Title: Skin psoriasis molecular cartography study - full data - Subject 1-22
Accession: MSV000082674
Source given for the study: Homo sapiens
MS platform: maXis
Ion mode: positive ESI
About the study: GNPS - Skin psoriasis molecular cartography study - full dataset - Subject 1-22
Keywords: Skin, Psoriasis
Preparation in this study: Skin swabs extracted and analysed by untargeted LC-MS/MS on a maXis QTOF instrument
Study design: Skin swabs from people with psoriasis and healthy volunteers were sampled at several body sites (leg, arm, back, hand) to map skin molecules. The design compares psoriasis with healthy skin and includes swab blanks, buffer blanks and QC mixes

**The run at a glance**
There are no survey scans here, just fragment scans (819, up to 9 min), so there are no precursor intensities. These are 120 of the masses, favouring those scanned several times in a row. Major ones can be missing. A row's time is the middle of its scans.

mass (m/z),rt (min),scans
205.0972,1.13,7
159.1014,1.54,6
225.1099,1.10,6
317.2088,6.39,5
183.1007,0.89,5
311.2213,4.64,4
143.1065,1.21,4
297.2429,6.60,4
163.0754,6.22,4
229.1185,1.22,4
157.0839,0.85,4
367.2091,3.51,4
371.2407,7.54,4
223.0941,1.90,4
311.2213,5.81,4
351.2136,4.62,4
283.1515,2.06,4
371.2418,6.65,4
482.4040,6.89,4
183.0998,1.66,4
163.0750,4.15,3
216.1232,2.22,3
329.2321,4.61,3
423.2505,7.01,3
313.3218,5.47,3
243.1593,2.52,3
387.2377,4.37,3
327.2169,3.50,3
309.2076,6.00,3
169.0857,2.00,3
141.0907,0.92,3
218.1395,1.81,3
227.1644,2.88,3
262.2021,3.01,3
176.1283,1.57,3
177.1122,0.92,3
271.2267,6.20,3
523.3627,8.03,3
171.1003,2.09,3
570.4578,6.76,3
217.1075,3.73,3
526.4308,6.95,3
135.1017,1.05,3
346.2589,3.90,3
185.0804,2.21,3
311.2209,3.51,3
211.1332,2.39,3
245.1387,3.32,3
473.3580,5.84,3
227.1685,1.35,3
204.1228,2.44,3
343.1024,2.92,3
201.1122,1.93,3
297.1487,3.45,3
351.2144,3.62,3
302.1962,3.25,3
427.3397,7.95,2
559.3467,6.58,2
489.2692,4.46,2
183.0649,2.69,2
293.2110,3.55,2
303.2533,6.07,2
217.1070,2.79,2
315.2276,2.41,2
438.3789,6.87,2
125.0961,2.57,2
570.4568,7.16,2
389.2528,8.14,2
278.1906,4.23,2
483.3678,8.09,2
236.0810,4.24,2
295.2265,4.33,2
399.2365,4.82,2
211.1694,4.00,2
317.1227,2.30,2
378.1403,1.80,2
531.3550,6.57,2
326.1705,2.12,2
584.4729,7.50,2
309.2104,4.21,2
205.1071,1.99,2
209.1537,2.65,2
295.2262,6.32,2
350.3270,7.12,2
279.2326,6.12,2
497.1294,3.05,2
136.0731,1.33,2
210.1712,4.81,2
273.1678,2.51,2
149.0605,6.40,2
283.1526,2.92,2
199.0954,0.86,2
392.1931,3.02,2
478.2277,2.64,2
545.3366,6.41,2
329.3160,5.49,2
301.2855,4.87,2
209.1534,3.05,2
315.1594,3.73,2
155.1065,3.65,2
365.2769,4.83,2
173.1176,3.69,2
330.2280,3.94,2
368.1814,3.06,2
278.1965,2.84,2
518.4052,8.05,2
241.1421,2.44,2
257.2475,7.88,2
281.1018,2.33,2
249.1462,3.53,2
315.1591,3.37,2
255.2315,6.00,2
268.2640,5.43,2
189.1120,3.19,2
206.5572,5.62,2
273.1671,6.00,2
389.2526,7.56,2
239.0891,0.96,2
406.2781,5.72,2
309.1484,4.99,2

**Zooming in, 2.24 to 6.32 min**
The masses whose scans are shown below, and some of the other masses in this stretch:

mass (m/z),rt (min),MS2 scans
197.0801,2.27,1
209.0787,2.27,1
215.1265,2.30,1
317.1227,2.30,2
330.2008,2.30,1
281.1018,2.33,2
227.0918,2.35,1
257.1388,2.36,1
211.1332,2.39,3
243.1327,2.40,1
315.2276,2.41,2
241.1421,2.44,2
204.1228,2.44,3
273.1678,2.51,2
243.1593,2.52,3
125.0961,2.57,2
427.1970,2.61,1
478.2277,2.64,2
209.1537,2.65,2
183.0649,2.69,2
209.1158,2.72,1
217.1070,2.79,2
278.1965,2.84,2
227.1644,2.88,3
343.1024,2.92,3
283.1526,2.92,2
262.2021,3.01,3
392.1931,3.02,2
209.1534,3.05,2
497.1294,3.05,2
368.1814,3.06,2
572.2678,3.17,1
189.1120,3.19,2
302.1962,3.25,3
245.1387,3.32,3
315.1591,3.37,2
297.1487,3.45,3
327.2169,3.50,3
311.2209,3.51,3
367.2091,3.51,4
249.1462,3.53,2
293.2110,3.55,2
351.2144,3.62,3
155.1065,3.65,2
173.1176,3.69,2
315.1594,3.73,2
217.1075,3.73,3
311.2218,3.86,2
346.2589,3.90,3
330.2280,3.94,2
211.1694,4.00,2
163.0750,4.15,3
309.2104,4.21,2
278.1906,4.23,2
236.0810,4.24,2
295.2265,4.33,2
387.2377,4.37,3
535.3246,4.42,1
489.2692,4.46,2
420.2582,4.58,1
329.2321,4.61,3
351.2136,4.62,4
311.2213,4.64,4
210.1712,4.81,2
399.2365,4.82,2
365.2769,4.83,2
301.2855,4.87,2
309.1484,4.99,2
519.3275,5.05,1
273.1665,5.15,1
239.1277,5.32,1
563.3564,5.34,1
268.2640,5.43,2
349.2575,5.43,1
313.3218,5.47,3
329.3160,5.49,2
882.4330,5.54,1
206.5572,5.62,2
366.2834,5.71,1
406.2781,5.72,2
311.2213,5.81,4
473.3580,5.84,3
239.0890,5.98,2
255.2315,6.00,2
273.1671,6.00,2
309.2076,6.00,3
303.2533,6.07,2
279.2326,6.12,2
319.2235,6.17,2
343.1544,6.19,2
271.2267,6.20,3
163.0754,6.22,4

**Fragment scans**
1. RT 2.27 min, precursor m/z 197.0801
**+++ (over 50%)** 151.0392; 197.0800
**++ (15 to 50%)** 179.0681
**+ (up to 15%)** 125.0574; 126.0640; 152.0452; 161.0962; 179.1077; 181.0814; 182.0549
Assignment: Likely formula C10H12O4 ([M+H]+, ion C10H13O4+).

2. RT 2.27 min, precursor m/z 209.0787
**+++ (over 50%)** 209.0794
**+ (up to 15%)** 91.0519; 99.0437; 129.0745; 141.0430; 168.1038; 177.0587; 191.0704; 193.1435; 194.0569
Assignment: Tentative composition C9H14NaO4+. This scan alone may not settle the call.

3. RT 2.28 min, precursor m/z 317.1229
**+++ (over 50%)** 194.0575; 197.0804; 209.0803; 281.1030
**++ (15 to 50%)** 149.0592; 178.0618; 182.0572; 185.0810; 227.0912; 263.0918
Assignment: Ion formula C14H21O8+; adduct and structure open.
Fragment ions:
- 281.1030 = C14H17O6+
- 263.0918 = C14H15O5+
- 227.0912 = C11H15O5+
- 209.0803 = C11H13O4+
- 197.0804 = C10H13O4+
- 194.0575 = C10H10O4+•
- 185.0810 = C9H13O4+
- 182.0572 = C9H10O4+•
- 178.0618 = C10H10O3+•
- 149.0592 = C9H9O2+

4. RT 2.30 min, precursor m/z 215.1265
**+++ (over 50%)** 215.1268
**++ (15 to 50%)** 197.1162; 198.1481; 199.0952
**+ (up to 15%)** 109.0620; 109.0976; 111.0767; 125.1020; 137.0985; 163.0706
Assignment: Tentative composition C9H20NaO4+. This ion alone may not settle the call.

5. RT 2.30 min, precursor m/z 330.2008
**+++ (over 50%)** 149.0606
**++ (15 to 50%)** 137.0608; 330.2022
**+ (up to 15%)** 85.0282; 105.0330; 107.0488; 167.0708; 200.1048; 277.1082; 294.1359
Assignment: Tentative composition C18H29NNaO3+. This scan alone may not settle the call.
Fragment ions:
- 330.2022 = C18H29NNaO3+ (precursor)
- 200.1048 = C11H15NNaO+
- 167.0708 = C9H11O3+
- 149.0606 = C9H9O2+
- 137.0608 = C8H9O2+
- 107.0488 = C7H7O+
- 105.0330 = C7H5O+
- 85.0282 = C4H5O2+

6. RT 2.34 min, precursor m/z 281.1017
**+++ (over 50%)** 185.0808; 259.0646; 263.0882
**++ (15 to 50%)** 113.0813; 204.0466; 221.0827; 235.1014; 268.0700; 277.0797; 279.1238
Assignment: Tentative composition C14H17O6+.

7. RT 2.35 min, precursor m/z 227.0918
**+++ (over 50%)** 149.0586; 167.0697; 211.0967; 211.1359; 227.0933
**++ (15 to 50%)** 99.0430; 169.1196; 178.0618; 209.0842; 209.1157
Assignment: Ion formula C11H15O5+; adduct and structure open.

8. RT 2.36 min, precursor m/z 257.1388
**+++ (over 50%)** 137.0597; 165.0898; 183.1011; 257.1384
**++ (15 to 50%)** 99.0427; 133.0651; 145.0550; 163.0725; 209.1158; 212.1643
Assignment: Tentative composition C13H21O5+.
Fragment ions:
- 257.1384 = C13H21O5+ (precursor)
- 209.1158 = C12H17O3+
- 183.1011 = C10H15O3+
- 165.0898 = C10H13O2+
- 137.0597 = C8H9O2+
- 133.0651 = C9H9O+

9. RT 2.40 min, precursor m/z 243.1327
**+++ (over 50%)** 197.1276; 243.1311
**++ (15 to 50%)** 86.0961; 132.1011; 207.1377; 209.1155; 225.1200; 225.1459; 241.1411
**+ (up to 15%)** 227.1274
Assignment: Losses from the precursor: CH2O2 to 197.1276. Candidate ion formulas, none certain: C11H19N2O4+ 0.62. If right, neutral C11H18N2O4, [M+H]+. Assuming C11H19N2O4+: assigned ions: 197.1276 C10H17N2O2+, 132.1011 C6H14NO2+, 86.0961 C5H12N+.

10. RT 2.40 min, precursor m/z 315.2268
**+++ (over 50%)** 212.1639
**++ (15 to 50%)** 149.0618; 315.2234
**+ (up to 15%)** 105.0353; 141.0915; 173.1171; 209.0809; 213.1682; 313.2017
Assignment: Tentative composition C16H31N2O4+. This spectrum alone may not be enough to confirm it.
Fragment ions:
- 212.1639 = C12H22NO2+

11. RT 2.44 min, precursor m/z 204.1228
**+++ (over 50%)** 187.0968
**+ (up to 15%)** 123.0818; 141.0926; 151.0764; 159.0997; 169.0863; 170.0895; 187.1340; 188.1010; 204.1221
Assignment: Likely formula C9H14O4 ([M+NH4]+, ion C9H18NO4+). This scan alone may not settle the call.
Fragment ions:
- 204.1221 = C9H18NO4+ (precursor)
- 187.0968 = C9H15O4+
- 169.0863 = C9H13O3+
- 151.0764 = C9H11O2+

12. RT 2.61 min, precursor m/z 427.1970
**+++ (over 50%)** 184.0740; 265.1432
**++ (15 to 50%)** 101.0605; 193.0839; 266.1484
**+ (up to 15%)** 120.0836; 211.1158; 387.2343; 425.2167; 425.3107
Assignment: Losses from the precursor: C6H10O5 to 265.1432. Low-mass fragments fit 101.0605 C5H9O2+.

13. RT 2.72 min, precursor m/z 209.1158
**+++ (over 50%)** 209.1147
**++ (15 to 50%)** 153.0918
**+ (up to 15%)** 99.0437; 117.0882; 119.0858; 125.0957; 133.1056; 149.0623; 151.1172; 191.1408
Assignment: Low-mass fragments fit 119.0858 C9H11+.

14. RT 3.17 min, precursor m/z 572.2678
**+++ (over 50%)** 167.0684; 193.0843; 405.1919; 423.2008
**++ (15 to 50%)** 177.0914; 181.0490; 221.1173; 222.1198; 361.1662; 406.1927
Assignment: Tentative composition C27H42NO12+.
Fragment ions:
- 423.2008 = C22H31O8+
- 405.1919 = C22H29O7+
- 361.1662 = C20H25O6+
- 221.1173 = C13H17O3+
- 181.0490 = C9H9O4+
- 177.0914 = C11H13O2+
Chance of each structure for C27H38O12 [M+NH4]+:
- Ssioriside, COc1cc(CC(CO)C(COC2OCC(O)C(O)C2O)Cc2cc(OC)c(O)c(OC)c2)cc(OC)c1O, p=0.37
- COc1cc(C(O)C(CO)Oc2c(CO)cc(CCCO)cc2OC)ccc1OC1OC(C)C(O)C(O)C1O, p=0.04
- other, p=0.59

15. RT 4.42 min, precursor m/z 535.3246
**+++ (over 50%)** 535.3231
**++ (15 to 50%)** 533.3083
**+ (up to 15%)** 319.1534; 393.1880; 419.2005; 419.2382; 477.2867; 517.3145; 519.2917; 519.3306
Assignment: Losses from the precursor: H2O to 517.3145.

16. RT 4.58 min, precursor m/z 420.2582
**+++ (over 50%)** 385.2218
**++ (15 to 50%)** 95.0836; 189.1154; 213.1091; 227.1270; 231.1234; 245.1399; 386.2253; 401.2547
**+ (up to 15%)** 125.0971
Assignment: Losses from the precursor: H2O + NH3 to 385.2218. Candidate ion formulas, none certain: C18H39NNaO8+ 0.75. If right, neutral C18H39NO8, [M+Na]+. Assuming C18H39NNaO8+: fragments: 231.1234 C11H19O5+, 213.1091 C9H18NaO4+, 125.0971 C8H13O+.

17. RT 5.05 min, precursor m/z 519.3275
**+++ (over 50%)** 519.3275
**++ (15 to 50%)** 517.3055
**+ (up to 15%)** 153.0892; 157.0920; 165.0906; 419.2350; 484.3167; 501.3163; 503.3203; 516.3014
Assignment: Tentative composition C28H48NaO7+. This scan alone may not settle the call.

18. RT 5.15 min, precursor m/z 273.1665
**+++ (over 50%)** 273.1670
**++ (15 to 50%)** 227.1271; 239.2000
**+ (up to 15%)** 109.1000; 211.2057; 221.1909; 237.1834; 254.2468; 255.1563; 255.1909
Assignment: Losses from the precursor: H2O to 255.1563.

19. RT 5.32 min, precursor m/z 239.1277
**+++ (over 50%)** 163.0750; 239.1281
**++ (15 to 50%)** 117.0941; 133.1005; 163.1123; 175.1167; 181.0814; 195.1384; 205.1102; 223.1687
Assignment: Tentative composition C13H19O4+.
Fragment ions:
- 239.1281 = C13H19O4+ (precursor)
- 195.1384 = C12H19O2+
- 163.1123 = C11H15O+
- 163.0750 = C10H11O2+
- 133.1005 = C10H13+

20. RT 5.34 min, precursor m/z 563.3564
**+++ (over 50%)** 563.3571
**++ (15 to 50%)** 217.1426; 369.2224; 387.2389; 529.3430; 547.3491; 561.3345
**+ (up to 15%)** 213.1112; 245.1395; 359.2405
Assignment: Unknown.

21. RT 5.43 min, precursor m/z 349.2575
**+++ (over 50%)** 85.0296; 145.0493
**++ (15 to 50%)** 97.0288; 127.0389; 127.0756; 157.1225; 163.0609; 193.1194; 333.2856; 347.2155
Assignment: Likely formula C18H36O6 ([M+H]+, ion C18H37O6+).
Fragment ions:
- 163.0609 = C6H11O5+
- 157.1225 = C9H17O2+
- 145.0493 = C6H9O4+
- 127.0756 = C7H11O2+
- 127.0389 = C6H7O3+
- 97.0288 = C5H5O2+
- 85.0296 = C4H5O2+
Chance of each structure for C18H36O6 [M+H]+:
- Lauryl glucoside, CCCCCCCCCCCCOC1OC(CO)C(O)C(O)C1O, p=0.46
- 2-dodecan-2-yloxy-6-(hydroxymethyl)oxane-3,4,5-triol, CCCCCCCCCCC(C)OC1OC(CO)C(O)C(O)C1O, p=0.11
- other, p=0.43

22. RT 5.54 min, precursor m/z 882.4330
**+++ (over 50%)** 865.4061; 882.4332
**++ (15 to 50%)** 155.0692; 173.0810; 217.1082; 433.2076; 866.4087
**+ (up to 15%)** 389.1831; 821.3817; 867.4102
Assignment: Tentative composition C40H68NO20+.
Fragment ions:
- 882.4332 = C40H68NO20+ (precursor)
- 866.4087 = C40H66O20+•
- 865.4061 = C40H65O20+
- 821.3817 = C38H61O19+
- 433.2076 = C20H33O10+
- 217.1082 = C10H17O5+
- 173.0810 = C8H13O4+
- 155.0692 = C8H11O3+

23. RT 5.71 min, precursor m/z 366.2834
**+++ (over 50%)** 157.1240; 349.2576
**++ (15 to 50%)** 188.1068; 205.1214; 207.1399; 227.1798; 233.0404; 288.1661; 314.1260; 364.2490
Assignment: Tentative composition C18H40NO6+. This scan alone may not settle the call.

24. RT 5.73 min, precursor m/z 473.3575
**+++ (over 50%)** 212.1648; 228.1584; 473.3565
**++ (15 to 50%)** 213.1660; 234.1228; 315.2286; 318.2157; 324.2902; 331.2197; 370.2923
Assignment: Candidate ion formulas, none certain: C25H49N2O6+ 0.25.

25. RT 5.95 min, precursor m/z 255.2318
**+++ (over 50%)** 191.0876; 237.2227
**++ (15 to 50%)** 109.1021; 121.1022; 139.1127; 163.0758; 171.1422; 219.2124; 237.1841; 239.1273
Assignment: Ion formula C16H31O2+; adduct and structure open. Much of the strong signal is not assigned to this ion.

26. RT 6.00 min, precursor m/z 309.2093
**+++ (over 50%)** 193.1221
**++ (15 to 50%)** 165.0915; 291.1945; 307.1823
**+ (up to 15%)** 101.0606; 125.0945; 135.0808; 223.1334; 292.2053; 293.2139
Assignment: Low-mass fragments fit 101.0606 C5H9O2+.

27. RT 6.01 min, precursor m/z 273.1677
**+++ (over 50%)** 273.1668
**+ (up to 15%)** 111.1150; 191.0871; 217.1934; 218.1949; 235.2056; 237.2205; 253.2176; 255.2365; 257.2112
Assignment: Losses from the precursor: C6H10O5 to 111.1150.

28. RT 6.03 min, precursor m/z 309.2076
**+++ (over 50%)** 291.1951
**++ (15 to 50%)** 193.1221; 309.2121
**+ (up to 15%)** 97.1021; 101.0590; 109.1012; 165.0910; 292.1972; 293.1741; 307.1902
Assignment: Likely formula C18H28O4 ([M+H]+, ion C18H29O4+). This scan alone may not settle the call.
Fragment ions:
- 293.1741 = C17H25O4+
- 291.1951 = C18H27O3+
- 193.1221 = C12H17O2+
- 165.0910 = C10H13O2+
- 109.1012 = C8H13+
- 101.0590 = C5H9O2+
- 97.1021 = C7H13+

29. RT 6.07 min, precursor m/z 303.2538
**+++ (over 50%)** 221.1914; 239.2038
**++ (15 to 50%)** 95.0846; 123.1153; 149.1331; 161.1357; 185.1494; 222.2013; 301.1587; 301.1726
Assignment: Tentative composition C17H35O4+. Much of the strong signal is not assigned to this ion.

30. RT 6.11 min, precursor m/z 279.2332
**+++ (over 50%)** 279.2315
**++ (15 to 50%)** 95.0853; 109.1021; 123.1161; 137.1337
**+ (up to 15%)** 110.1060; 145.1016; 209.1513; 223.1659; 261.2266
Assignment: Ion formula C18H31O2+; adduct and structure open.

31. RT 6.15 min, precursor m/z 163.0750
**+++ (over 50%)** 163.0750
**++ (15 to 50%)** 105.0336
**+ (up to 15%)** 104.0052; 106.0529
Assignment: Likely formula C10H10O2 ([M+H]+, ion C10H11O2+).
Fragment ions:
- 163.0750 = C10H11O2+ (precursor)
- 105.0336 = C7H5O+

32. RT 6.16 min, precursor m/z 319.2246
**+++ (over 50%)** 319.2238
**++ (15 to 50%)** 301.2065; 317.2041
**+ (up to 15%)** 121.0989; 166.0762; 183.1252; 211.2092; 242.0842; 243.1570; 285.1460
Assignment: Tentative composition C18H32NaO3+. This ion alone may not settle the call.

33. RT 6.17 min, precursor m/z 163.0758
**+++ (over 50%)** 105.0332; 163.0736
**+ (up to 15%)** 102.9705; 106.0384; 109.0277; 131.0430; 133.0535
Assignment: Candidate ion formulas, none certain: C10H11O2+ 0.65. Assuming C10H11O2+: assigned product ions: 109.0277 C6H5O2+, 105.0332 C7H5O+.

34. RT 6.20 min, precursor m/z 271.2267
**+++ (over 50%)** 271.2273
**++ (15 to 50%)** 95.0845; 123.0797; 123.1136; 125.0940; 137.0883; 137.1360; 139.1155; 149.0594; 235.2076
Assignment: Tentative composition C16H31O3+.

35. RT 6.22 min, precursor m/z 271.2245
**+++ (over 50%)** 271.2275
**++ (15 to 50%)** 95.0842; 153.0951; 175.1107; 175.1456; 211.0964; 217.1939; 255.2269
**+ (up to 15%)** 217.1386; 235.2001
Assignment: Tentative composition C16H31O3+. This scan alone may not settle the call.

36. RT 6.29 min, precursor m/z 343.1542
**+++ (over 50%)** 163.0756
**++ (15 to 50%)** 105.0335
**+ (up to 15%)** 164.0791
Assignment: Tentatively Di(propylene glycol) dibenzoate, CC(COCC(C)OC(=O)c1ccccc1)OC(=O)c1ccccc1 (C20H22O5, [M+H]+). Class: Benzene and substituted derivatives.
Fragment ions:
- 163.0756 = C10H11O2+
- 105.0335 = C7H5O+
Chance of each structure for C20H22O5 [M+H]+:
- Di(propylene glycol) dibenzoate, CC(COCC(C)OC(=O)c1ccccc1)OC(=O)c1ccccc1, p=0.61
- 2-(2-benzoyloxypropoxy)propyl benzoate, CC(COC(=O)c1ccccc1)OCC(C)OC(=O)c1ccccc1, p=0.11
- 3-(3-benzoyloxypropoxy)propyl benzoate, O=C(OCCCOCCCOC(=O)c1ccccc1)c1ccccc1, p=0.10
- 2-(1-benzoyloxypropan-2-yloxy)propyl benzoate, CC(COC(=O)c1ccccc1)OC(C)COC(=O)c1ccccc1, p=0.09
- other, p=0.09

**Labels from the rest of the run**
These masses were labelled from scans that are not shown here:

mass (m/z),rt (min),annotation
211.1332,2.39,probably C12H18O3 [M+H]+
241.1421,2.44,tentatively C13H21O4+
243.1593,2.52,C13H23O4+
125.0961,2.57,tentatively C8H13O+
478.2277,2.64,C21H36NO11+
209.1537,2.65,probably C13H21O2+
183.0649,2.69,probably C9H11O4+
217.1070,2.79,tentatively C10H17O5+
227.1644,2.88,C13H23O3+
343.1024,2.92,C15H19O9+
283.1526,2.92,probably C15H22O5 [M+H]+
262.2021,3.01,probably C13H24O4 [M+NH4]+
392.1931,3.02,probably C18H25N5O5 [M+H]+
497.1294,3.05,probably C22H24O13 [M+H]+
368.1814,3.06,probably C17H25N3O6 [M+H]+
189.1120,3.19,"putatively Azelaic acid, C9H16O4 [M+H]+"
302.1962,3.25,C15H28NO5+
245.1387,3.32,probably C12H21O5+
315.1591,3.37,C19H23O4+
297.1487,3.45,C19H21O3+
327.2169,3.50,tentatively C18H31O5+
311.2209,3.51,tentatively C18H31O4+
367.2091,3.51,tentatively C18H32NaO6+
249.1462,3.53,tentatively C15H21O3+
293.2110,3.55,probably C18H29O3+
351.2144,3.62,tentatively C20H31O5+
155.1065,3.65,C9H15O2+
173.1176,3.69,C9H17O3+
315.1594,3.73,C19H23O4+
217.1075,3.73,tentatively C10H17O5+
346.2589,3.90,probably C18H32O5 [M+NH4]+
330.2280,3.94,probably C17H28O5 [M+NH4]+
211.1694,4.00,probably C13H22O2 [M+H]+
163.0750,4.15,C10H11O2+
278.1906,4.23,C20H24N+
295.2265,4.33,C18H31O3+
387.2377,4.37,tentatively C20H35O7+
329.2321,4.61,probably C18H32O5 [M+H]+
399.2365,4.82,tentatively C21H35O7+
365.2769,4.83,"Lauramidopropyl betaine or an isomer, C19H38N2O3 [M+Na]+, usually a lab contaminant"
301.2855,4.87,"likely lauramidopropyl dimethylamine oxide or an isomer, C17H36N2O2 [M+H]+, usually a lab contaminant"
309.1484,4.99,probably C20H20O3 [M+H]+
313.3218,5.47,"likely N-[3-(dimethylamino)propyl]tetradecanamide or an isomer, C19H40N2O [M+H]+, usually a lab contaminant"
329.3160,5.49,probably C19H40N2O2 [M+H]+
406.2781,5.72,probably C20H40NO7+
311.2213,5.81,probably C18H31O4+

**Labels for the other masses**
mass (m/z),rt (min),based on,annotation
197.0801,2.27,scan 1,probably C10H12O4 [M+H]+
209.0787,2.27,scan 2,tentatively C9H14NaO4+
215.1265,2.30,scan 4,tentatively C9H20NaO4+
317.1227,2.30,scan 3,C14H21O8+
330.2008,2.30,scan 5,tentatively C18H29NNaO3+
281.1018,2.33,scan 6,tentatively C14H17O6+
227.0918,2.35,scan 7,probably C11H15O5+
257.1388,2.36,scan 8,tentatively C13H21O5+
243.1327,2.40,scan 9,unknown
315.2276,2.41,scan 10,tentatively C16H31N2O4+
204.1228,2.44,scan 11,probably C9H14O4 [M+NH4]+
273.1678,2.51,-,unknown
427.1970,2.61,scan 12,unknown
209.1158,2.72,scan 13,unknown
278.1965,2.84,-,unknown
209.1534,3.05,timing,probably [M+H-2H2O]+ of the molecule that gives 262.2021 (C13H24O4)
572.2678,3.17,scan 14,tentatively C27H42NO12+
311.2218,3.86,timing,probably [M+H-H2O]+ of the molecule that gives 346.2589 (C18H32O5)
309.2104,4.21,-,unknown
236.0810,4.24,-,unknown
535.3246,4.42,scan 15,unknown
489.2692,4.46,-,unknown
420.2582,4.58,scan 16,unknown
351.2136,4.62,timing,probably [M+Na]+ of the molecule that gives 329.2321 (C18H32O5)
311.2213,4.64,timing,probably [M+H-H2O]+ of the molecule that gives 329.2321 (C18H32O5)
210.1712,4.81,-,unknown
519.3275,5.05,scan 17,tentatively C28H48NaO7+
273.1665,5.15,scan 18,unknown
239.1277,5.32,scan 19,tentatively C13H19O4+
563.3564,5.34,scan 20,unknown
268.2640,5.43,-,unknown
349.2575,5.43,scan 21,probably C18H36O6 [M+H]+
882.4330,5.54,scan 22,tentatively C40H68NO20+
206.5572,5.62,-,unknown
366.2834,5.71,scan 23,tentatively C18H40NO6+
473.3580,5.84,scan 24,unknown
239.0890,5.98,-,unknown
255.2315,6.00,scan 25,probably C16H31O2+ (the spectrum may be mixed)
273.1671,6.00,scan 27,unknown
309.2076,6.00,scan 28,probably C18H28O4 [M+H]+
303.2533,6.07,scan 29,tentatively C17H35O4+ (the spectrum may be mixed)
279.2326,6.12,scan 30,probably C18H31O2+
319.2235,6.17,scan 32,tentatively C18H32NaO3+
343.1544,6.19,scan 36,"tentatively Di(propylene glycol) dibenzoate, C20H22O5 [M+H]+, usually a lab contaminant"
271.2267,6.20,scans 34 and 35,tentatively C16H31O3+
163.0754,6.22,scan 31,probably C10H10O2 [M+H]+

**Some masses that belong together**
- At 3.01 min, 2 masses probably come from one molecule, C13H24O4: 262.2021 [M+NH4]+ and 209.1534 [M+H-2H2O]+.
- At 3.90 min, 2 masses probably come from one molecule, C18H32O5: 346.2589 [M+NH4]+ and 311.2218 [M+H-H2O]+.
- At 4.61 min, 3 masses probably come from one molecule, C18H32O5: 329.2321 [M+H]+, 351.2136 [M+Na]+ and 311.2213 [M+H-H2O]+.